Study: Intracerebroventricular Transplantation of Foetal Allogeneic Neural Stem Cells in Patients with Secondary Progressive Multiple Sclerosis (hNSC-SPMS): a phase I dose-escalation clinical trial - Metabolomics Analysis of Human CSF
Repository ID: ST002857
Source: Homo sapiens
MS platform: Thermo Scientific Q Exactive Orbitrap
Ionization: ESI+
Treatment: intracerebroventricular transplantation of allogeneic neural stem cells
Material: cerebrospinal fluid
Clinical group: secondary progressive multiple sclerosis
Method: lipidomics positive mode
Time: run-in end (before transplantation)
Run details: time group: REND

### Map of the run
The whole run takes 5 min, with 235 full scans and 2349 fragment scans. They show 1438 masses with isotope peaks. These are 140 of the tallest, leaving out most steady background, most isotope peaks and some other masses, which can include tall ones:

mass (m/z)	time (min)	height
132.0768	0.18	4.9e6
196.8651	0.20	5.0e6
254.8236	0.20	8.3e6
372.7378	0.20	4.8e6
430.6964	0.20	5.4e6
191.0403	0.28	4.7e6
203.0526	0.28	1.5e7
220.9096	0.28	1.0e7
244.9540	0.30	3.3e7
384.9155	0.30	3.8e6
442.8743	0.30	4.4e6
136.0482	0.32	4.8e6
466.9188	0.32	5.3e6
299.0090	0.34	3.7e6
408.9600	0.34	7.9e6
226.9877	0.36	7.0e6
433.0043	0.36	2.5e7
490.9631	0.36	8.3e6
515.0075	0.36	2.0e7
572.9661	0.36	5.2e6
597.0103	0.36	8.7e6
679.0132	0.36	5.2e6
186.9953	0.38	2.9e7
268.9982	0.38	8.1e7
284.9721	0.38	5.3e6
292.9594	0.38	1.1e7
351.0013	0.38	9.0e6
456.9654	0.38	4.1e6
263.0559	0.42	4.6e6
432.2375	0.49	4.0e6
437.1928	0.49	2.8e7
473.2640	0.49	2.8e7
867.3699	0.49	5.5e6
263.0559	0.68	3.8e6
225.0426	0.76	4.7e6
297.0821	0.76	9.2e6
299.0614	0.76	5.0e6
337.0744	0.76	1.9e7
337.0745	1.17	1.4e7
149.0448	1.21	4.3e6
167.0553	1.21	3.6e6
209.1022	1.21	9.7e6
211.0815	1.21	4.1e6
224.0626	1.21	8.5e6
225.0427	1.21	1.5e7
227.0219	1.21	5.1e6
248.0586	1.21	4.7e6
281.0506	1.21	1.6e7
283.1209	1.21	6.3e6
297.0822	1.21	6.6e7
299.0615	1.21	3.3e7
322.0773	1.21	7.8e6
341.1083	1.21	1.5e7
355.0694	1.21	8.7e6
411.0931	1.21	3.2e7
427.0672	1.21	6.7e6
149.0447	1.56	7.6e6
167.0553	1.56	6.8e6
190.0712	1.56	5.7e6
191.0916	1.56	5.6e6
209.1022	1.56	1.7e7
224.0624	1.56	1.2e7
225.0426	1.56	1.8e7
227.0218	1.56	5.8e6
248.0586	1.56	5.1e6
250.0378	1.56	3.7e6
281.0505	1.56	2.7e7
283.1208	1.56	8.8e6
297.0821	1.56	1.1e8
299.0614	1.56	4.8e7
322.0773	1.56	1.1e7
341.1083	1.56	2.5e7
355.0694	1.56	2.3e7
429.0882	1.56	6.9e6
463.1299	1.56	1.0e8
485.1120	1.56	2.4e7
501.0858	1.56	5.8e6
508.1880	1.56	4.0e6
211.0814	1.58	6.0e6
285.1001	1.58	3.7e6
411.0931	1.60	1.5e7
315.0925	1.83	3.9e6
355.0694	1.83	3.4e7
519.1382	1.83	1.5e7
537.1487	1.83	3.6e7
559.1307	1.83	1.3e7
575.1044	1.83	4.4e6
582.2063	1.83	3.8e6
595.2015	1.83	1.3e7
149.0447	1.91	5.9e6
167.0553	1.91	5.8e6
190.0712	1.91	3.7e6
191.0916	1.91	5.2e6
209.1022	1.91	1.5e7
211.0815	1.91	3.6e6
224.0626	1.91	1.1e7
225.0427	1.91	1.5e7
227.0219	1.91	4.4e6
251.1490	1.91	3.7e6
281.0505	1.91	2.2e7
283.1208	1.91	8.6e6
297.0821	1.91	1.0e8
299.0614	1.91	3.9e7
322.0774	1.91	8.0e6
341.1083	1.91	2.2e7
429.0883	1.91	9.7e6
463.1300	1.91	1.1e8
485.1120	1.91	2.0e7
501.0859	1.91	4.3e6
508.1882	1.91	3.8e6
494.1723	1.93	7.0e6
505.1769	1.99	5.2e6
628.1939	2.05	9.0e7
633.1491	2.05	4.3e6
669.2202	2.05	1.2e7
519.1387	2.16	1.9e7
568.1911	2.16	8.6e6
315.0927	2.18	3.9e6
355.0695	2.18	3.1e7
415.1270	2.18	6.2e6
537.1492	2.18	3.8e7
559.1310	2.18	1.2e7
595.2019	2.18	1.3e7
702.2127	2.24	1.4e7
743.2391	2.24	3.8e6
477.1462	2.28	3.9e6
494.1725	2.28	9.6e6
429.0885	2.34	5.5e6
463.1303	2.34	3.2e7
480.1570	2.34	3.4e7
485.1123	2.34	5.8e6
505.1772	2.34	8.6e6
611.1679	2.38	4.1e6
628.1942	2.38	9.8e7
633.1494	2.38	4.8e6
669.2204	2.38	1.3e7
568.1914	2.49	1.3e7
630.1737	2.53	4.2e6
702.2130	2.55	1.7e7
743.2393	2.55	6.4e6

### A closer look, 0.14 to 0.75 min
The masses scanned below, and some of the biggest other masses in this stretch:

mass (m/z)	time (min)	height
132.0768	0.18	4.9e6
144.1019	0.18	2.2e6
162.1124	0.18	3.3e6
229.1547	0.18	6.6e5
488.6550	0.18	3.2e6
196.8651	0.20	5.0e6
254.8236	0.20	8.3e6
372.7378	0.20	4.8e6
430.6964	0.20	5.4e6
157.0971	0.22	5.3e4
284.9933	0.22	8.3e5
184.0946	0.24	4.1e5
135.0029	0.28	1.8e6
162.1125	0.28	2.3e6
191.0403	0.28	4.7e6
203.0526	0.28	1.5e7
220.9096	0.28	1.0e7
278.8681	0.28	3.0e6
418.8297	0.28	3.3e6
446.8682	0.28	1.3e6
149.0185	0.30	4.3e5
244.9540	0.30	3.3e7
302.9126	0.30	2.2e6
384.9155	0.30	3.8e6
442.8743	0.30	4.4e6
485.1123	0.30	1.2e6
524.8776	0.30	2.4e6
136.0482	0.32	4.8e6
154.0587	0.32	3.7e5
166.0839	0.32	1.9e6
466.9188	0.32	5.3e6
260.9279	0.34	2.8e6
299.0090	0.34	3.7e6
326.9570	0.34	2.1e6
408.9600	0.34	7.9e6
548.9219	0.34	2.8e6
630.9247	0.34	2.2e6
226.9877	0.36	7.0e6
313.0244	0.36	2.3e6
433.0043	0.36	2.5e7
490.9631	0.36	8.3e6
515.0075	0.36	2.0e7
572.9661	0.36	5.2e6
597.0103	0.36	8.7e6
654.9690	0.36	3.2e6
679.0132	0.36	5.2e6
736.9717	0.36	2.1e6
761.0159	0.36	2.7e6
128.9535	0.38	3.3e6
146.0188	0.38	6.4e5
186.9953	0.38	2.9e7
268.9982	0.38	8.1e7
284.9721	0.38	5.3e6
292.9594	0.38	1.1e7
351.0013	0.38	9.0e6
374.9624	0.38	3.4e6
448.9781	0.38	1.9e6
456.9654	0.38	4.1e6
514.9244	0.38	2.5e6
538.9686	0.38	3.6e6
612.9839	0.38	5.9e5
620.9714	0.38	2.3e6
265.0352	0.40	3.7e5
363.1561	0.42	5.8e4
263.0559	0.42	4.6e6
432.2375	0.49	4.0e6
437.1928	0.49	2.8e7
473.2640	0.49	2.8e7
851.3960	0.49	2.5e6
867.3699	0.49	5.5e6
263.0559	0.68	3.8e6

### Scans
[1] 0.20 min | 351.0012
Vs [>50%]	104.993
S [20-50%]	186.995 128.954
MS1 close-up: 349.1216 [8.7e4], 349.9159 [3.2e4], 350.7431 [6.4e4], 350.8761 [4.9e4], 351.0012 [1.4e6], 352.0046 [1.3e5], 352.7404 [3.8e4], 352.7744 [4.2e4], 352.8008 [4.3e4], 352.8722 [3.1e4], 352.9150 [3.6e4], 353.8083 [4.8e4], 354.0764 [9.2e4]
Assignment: Likely salt cluster ion: C8H12O8Na5+. (p = 0.79)

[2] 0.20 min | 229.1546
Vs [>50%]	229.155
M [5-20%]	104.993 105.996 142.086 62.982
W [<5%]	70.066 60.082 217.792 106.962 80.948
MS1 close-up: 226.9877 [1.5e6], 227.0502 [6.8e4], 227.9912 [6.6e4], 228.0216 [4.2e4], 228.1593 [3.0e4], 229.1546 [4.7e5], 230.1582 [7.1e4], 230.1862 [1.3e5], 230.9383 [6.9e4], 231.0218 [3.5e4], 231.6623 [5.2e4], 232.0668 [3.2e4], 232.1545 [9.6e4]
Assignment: Composition C11H21N2O3+; not identified further. This scan alone may not settle the call.

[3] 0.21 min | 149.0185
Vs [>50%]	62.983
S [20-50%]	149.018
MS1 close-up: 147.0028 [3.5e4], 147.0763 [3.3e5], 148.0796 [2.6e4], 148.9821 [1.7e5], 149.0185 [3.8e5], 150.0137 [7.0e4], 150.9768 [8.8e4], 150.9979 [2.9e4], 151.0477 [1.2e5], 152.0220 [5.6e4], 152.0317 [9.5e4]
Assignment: Reads as inorganic or metal-containing ion. (p = 0.65)

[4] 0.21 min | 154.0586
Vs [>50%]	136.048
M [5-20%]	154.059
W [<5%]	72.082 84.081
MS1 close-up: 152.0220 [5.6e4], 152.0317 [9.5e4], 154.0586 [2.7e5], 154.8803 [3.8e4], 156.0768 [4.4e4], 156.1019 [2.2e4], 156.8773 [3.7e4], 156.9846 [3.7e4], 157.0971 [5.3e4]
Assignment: Ion C4H9N3NaO2+, likely [M+Na]+ of C4H9N3O2; structure open. (p = 0.86). Class: Carboxylic acids and derivatives.
Structure candidates for C4H9N3O2 [M+Na]+, most likely first:
- Creatine, CN(CC(=O)O)C(=N)N: 30%
- 2-carbamimidamidopropanoic acid, CC(NC(=N)N)C(=O)O: 8%
- something else: 62%
Annotated peaks:
- m/z 136.048 C4H7N3NaO+ loss of H2O
- m/z 154.059 precursor

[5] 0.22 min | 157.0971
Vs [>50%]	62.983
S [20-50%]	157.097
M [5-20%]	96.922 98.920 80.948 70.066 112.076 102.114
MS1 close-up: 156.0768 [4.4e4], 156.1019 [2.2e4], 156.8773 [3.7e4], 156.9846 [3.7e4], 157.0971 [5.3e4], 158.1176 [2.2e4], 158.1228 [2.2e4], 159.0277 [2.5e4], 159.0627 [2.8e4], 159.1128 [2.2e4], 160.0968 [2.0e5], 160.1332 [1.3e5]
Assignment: Reads as inorganic or metal-containing ion. (p = 0.80) The spectrum may be mixed.

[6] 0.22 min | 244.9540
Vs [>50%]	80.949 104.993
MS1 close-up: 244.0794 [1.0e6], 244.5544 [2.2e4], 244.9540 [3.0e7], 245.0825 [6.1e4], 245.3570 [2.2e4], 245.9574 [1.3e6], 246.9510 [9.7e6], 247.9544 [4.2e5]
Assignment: Reads as inorganic or metal-containing ion. (p = 0.80)

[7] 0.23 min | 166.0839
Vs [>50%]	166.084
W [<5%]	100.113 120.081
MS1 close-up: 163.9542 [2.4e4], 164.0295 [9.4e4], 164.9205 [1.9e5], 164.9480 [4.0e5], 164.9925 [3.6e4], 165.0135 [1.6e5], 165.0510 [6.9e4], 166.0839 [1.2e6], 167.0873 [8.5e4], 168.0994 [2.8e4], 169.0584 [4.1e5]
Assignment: Ion formula probably C7H13NNaO2+. Another ion of the same compound would help confirm this.

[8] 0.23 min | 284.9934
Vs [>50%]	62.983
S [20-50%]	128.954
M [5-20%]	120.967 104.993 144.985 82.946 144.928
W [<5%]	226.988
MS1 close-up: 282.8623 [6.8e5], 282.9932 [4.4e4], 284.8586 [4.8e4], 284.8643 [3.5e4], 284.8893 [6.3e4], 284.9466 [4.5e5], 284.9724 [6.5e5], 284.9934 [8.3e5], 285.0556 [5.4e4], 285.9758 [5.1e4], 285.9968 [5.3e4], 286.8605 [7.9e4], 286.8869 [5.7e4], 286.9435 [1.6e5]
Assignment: Reads as inorganic or metal-containing ion. (p = 0.80) The spectrum may be mixed.

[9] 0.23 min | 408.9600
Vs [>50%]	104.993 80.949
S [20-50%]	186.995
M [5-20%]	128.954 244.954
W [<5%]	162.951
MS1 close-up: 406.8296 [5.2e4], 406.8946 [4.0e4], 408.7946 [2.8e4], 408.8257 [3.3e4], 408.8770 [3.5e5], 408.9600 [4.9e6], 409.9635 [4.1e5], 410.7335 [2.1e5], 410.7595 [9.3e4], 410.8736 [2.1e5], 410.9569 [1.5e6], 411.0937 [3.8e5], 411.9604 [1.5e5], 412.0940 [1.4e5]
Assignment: Likely salt cluster ion: C8H12O8ClNa6+. (p = 0.95)

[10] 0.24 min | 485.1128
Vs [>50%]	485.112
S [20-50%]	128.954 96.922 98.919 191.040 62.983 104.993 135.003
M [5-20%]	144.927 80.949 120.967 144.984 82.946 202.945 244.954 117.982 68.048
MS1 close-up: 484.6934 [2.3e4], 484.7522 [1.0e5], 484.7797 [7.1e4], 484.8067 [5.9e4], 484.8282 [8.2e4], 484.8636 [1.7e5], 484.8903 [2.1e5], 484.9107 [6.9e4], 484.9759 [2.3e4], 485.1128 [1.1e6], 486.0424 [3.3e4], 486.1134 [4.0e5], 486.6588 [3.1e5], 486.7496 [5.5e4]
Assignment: Ion formula probably C23H21F3N2NaO3S+. Another ion of the same compound would help confirm this. Some main peaks are unassigned, so the spectrum may be mixed.

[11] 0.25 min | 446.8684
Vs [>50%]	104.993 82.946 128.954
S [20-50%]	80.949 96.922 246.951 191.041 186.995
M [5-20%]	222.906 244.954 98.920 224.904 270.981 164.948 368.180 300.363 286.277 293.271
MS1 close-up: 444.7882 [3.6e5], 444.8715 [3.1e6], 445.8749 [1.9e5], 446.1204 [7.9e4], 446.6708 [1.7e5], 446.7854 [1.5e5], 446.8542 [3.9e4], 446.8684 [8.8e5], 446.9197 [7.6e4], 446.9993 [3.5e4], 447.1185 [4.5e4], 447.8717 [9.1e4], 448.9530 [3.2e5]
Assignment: Reads as inorganic or metal-containing ion. (p = 0.80)

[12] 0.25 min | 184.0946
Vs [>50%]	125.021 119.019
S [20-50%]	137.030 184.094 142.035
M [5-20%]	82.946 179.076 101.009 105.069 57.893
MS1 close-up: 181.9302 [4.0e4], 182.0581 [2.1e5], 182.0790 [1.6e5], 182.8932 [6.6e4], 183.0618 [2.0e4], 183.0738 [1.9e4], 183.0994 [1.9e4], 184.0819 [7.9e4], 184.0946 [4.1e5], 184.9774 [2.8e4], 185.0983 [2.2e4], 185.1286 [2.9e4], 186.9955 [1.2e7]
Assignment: Likely Carnitine, C[N+](C)(C)CC(O)CC(=O)O (C7H15NO3, [M+Na]+). Some main peaks are unassigned, so the spectrum may be mixed.

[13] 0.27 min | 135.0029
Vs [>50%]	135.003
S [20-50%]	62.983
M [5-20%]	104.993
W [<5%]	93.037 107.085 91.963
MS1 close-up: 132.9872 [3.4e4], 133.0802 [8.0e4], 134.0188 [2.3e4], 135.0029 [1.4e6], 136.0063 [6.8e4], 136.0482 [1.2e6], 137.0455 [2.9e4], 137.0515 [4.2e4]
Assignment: Losses from the precursor: CH2O to 104.993. Formula: undetermined. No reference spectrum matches.

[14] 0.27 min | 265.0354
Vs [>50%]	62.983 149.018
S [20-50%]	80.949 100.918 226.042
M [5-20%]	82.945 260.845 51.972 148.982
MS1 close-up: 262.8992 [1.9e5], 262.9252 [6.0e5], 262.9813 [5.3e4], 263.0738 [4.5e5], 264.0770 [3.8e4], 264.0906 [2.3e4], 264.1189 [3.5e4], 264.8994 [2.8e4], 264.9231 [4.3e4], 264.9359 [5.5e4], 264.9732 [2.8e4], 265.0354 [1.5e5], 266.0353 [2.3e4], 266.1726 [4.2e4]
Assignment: Reads as inorganic or metal-containing ion. (p = 0.80) The spectrum may be mixed.

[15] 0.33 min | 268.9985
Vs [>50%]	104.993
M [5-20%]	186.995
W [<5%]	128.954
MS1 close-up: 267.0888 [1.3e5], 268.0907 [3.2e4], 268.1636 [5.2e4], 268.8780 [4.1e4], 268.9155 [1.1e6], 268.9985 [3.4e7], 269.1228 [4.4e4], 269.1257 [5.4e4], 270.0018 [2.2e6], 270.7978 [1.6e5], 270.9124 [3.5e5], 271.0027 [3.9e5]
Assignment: Likely salt cluster ion: C6H9O6Na4+. (p = 0.97)

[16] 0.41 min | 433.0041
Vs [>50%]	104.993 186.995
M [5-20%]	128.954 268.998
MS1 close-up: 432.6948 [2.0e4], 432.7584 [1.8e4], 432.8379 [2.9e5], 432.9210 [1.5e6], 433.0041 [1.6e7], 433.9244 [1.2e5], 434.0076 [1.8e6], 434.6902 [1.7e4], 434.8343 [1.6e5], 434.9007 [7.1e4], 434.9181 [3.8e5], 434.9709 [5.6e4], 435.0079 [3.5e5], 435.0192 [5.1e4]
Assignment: Likely salt cluster ion: C10H15O10Na6+. (p = 0.87)

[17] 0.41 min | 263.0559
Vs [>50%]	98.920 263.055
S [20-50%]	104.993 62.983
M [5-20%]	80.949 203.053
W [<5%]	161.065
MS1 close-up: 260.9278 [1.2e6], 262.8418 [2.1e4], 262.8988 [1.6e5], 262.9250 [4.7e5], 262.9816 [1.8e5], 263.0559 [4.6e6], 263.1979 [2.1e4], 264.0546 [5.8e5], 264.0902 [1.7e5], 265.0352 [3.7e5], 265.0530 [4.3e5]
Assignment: Reads as inorganic or metal-containing ion. (p = 0.80)

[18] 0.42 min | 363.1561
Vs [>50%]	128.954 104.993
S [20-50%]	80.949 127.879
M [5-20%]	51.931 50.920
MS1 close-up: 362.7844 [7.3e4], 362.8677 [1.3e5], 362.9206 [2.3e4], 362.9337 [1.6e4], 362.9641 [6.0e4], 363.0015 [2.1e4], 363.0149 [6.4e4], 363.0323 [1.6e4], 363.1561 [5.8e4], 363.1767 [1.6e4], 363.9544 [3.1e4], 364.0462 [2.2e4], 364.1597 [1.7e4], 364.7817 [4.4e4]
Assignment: Ion formula probably C21H24NaO4+. Another ion of the same compound would help confirm this. Some main peaks are unassigned, so the spectrum may be mixed. The spectrum may be mixed.

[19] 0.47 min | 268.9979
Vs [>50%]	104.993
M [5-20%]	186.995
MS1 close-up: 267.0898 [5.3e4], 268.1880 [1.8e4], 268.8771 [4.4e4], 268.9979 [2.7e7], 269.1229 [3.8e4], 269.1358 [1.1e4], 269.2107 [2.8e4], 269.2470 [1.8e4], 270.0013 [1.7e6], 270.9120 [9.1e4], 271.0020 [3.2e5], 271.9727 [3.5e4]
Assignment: Likely salt cluster ion: C6H9O6Na4+. (p = 0.97)

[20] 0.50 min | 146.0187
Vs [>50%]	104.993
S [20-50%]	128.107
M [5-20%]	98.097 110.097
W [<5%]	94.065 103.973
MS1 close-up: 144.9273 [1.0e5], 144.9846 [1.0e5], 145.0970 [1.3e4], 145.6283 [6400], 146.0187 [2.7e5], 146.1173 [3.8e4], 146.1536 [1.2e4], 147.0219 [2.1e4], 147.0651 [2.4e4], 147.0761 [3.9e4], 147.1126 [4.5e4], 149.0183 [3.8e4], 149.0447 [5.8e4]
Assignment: Likely salt cluster ion: C4H6NO2Na2+. (p = 0.97)

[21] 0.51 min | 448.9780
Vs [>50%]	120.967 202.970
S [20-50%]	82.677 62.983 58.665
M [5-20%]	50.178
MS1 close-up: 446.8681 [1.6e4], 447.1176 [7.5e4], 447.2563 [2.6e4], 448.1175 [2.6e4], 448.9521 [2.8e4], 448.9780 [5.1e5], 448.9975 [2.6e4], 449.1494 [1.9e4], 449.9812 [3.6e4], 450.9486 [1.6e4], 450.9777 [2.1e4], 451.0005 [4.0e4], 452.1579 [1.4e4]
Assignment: Reads as inorganic or metal-containing ion. (p = 0.80)

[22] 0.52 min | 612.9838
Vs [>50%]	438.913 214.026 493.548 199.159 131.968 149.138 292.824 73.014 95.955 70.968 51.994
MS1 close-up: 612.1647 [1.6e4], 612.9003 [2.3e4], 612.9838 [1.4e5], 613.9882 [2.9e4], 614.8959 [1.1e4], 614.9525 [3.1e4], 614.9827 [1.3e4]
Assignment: Reads as inorganic or metal-containing ion. This scan alone may not settle the call. (p = 0.78)

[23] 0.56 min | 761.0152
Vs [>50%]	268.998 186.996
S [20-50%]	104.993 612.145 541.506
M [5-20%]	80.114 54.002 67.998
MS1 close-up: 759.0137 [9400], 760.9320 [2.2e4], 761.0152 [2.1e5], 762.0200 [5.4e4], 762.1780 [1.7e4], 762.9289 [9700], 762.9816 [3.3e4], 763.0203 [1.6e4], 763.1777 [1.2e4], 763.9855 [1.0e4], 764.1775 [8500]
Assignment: Likely salt cluster ion: C18H27O18Na10+. (p = 0.85)

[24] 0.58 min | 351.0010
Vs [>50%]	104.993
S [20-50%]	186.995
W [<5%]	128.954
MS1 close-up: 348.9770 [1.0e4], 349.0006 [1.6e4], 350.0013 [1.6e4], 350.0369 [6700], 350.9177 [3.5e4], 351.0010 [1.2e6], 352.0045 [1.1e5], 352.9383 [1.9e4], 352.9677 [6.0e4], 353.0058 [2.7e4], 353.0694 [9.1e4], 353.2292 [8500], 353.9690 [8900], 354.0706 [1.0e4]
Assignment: Likely salt cluster ion: C8H12O8Na5+. (p = 0.97)

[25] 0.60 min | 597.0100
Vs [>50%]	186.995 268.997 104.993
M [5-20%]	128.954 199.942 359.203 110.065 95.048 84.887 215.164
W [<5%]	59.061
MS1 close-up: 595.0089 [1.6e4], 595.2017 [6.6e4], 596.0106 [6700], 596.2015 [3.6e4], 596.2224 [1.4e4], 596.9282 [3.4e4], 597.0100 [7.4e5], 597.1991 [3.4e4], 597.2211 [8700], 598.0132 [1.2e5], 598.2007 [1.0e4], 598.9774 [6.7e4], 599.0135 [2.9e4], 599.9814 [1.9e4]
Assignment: Likely salt cluster ion: C14H21O14Na8+. (p = 0.94)

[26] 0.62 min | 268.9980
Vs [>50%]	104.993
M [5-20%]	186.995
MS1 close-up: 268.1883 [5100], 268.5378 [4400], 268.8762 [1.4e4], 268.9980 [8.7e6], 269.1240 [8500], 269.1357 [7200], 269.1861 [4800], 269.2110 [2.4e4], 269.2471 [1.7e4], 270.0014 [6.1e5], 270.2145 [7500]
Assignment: Likely salt cluster ion: C6H9O6Na4+. (p = 0.97)

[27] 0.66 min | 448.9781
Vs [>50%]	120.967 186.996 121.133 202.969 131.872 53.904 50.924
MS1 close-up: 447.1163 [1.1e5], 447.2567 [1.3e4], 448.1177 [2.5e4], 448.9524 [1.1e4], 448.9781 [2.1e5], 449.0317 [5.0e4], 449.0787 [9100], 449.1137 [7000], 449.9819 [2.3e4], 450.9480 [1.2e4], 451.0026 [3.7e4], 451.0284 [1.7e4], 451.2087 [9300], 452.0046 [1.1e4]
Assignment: Reads as inorganic or metal-containing ion. (p = 0.65)

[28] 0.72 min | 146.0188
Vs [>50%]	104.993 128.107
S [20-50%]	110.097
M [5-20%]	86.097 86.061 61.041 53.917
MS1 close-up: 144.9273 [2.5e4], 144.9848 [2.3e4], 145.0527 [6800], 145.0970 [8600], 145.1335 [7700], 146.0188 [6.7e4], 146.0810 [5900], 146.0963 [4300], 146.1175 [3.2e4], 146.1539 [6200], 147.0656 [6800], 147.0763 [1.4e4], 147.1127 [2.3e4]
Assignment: Likely salt cluster ion: C4H6NO2Na2+. This scan alone may not settle the call. (p = 0.95)

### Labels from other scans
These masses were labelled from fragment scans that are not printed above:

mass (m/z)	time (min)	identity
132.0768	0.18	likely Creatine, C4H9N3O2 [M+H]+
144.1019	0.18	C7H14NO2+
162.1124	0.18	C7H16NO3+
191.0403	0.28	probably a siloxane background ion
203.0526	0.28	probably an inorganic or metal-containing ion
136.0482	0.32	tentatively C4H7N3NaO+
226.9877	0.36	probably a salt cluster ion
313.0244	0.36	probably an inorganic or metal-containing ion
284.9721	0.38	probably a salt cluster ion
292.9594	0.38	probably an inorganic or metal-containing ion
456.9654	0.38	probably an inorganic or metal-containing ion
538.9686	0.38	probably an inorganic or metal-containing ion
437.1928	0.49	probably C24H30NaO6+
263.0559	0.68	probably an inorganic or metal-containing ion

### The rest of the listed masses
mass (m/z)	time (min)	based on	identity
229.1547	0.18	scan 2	probably C11H21N2O3+
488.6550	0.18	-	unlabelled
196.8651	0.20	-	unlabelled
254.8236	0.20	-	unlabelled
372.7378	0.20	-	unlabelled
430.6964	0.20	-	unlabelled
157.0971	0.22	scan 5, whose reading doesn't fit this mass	unlabelled
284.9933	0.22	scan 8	probably an inorganic or metal-containing ion
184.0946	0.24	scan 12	likely Carnitine, C7H15NO3 [M+Na]+ (the spectrum may be mixed)
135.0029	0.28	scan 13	unlabelled
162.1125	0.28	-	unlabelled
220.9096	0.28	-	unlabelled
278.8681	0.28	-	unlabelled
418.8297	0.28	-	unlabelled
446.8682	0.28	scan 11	probably an inorganic or metal-containing ion
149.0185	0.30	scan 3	probably an inorganic or metal-containing ion
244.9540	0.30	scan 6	probably an inorganic or metal-containing ion
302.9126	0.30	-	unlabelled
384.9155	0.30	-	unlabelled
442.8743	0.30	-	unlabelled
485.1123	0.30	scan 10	tentatively C23H21F3N2NaO3S+ (the spectrum may be mixed)
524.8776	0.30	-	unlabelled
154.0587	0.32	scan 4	probably C4H9N3O2 [M+Na]+
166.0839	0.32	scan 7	tentatively C7H13NNaO2+
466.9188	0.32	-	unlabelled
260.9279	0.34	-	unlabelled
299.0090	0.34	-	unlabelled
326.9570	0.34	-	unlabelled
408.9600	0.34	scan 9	probably a salt cluster ion
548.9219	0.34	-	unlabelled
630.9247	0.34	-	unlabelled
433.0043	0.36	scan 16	probably a salt cluster ion
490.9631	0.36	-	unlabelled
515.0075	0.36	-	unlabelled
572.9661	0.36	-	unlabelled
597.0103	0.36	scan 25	probably a salt cluster ion
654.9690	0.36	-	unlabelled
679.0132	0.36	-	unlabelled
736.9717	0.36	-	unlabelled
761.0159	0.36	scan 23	probably a salt cluster ion
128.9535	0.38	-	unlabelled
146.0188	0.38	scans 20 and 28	probably a salt cluster ion
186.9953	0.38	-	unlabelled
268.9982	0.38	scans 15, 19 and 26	probably a salt cluster ion
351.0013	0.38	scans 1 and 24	probably a salt cluster ion
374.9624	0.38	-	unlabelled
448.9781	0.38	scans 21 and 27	probably an inorganic or metal-containing ion
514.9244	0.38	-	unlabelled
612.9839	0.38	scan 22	probably an inorganic or metal-containing ion
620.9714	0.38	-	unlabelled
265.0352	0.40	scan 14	probably an inorganic or metal-containing ion
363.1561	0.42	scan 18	tentatively C21H24NaO4+ (the spectrum may be mixed)
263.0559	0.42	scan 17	probably an inorganic or metal-containing ion
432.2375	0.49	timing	probably [M+NH4]+ of the molecule that gives 437.1928 (C24H30O6)
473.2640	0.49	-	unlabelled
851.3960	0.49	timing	probably [2M+Na]+ of the molecule that gives 437.1928 (C24H30O6)
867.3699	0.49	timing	probably [2M+K]+ of the molecule that gives 437.1928 (C24H30O6)

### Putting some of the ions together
- At 0.49 min, 4 masses probably come from one molecule, C24H30O6: 437.1928 [M+Na]+, 432.2375 [M+NH4]+, 851.3960 [2M+Na]+ and 867.3699 [2M+K]+.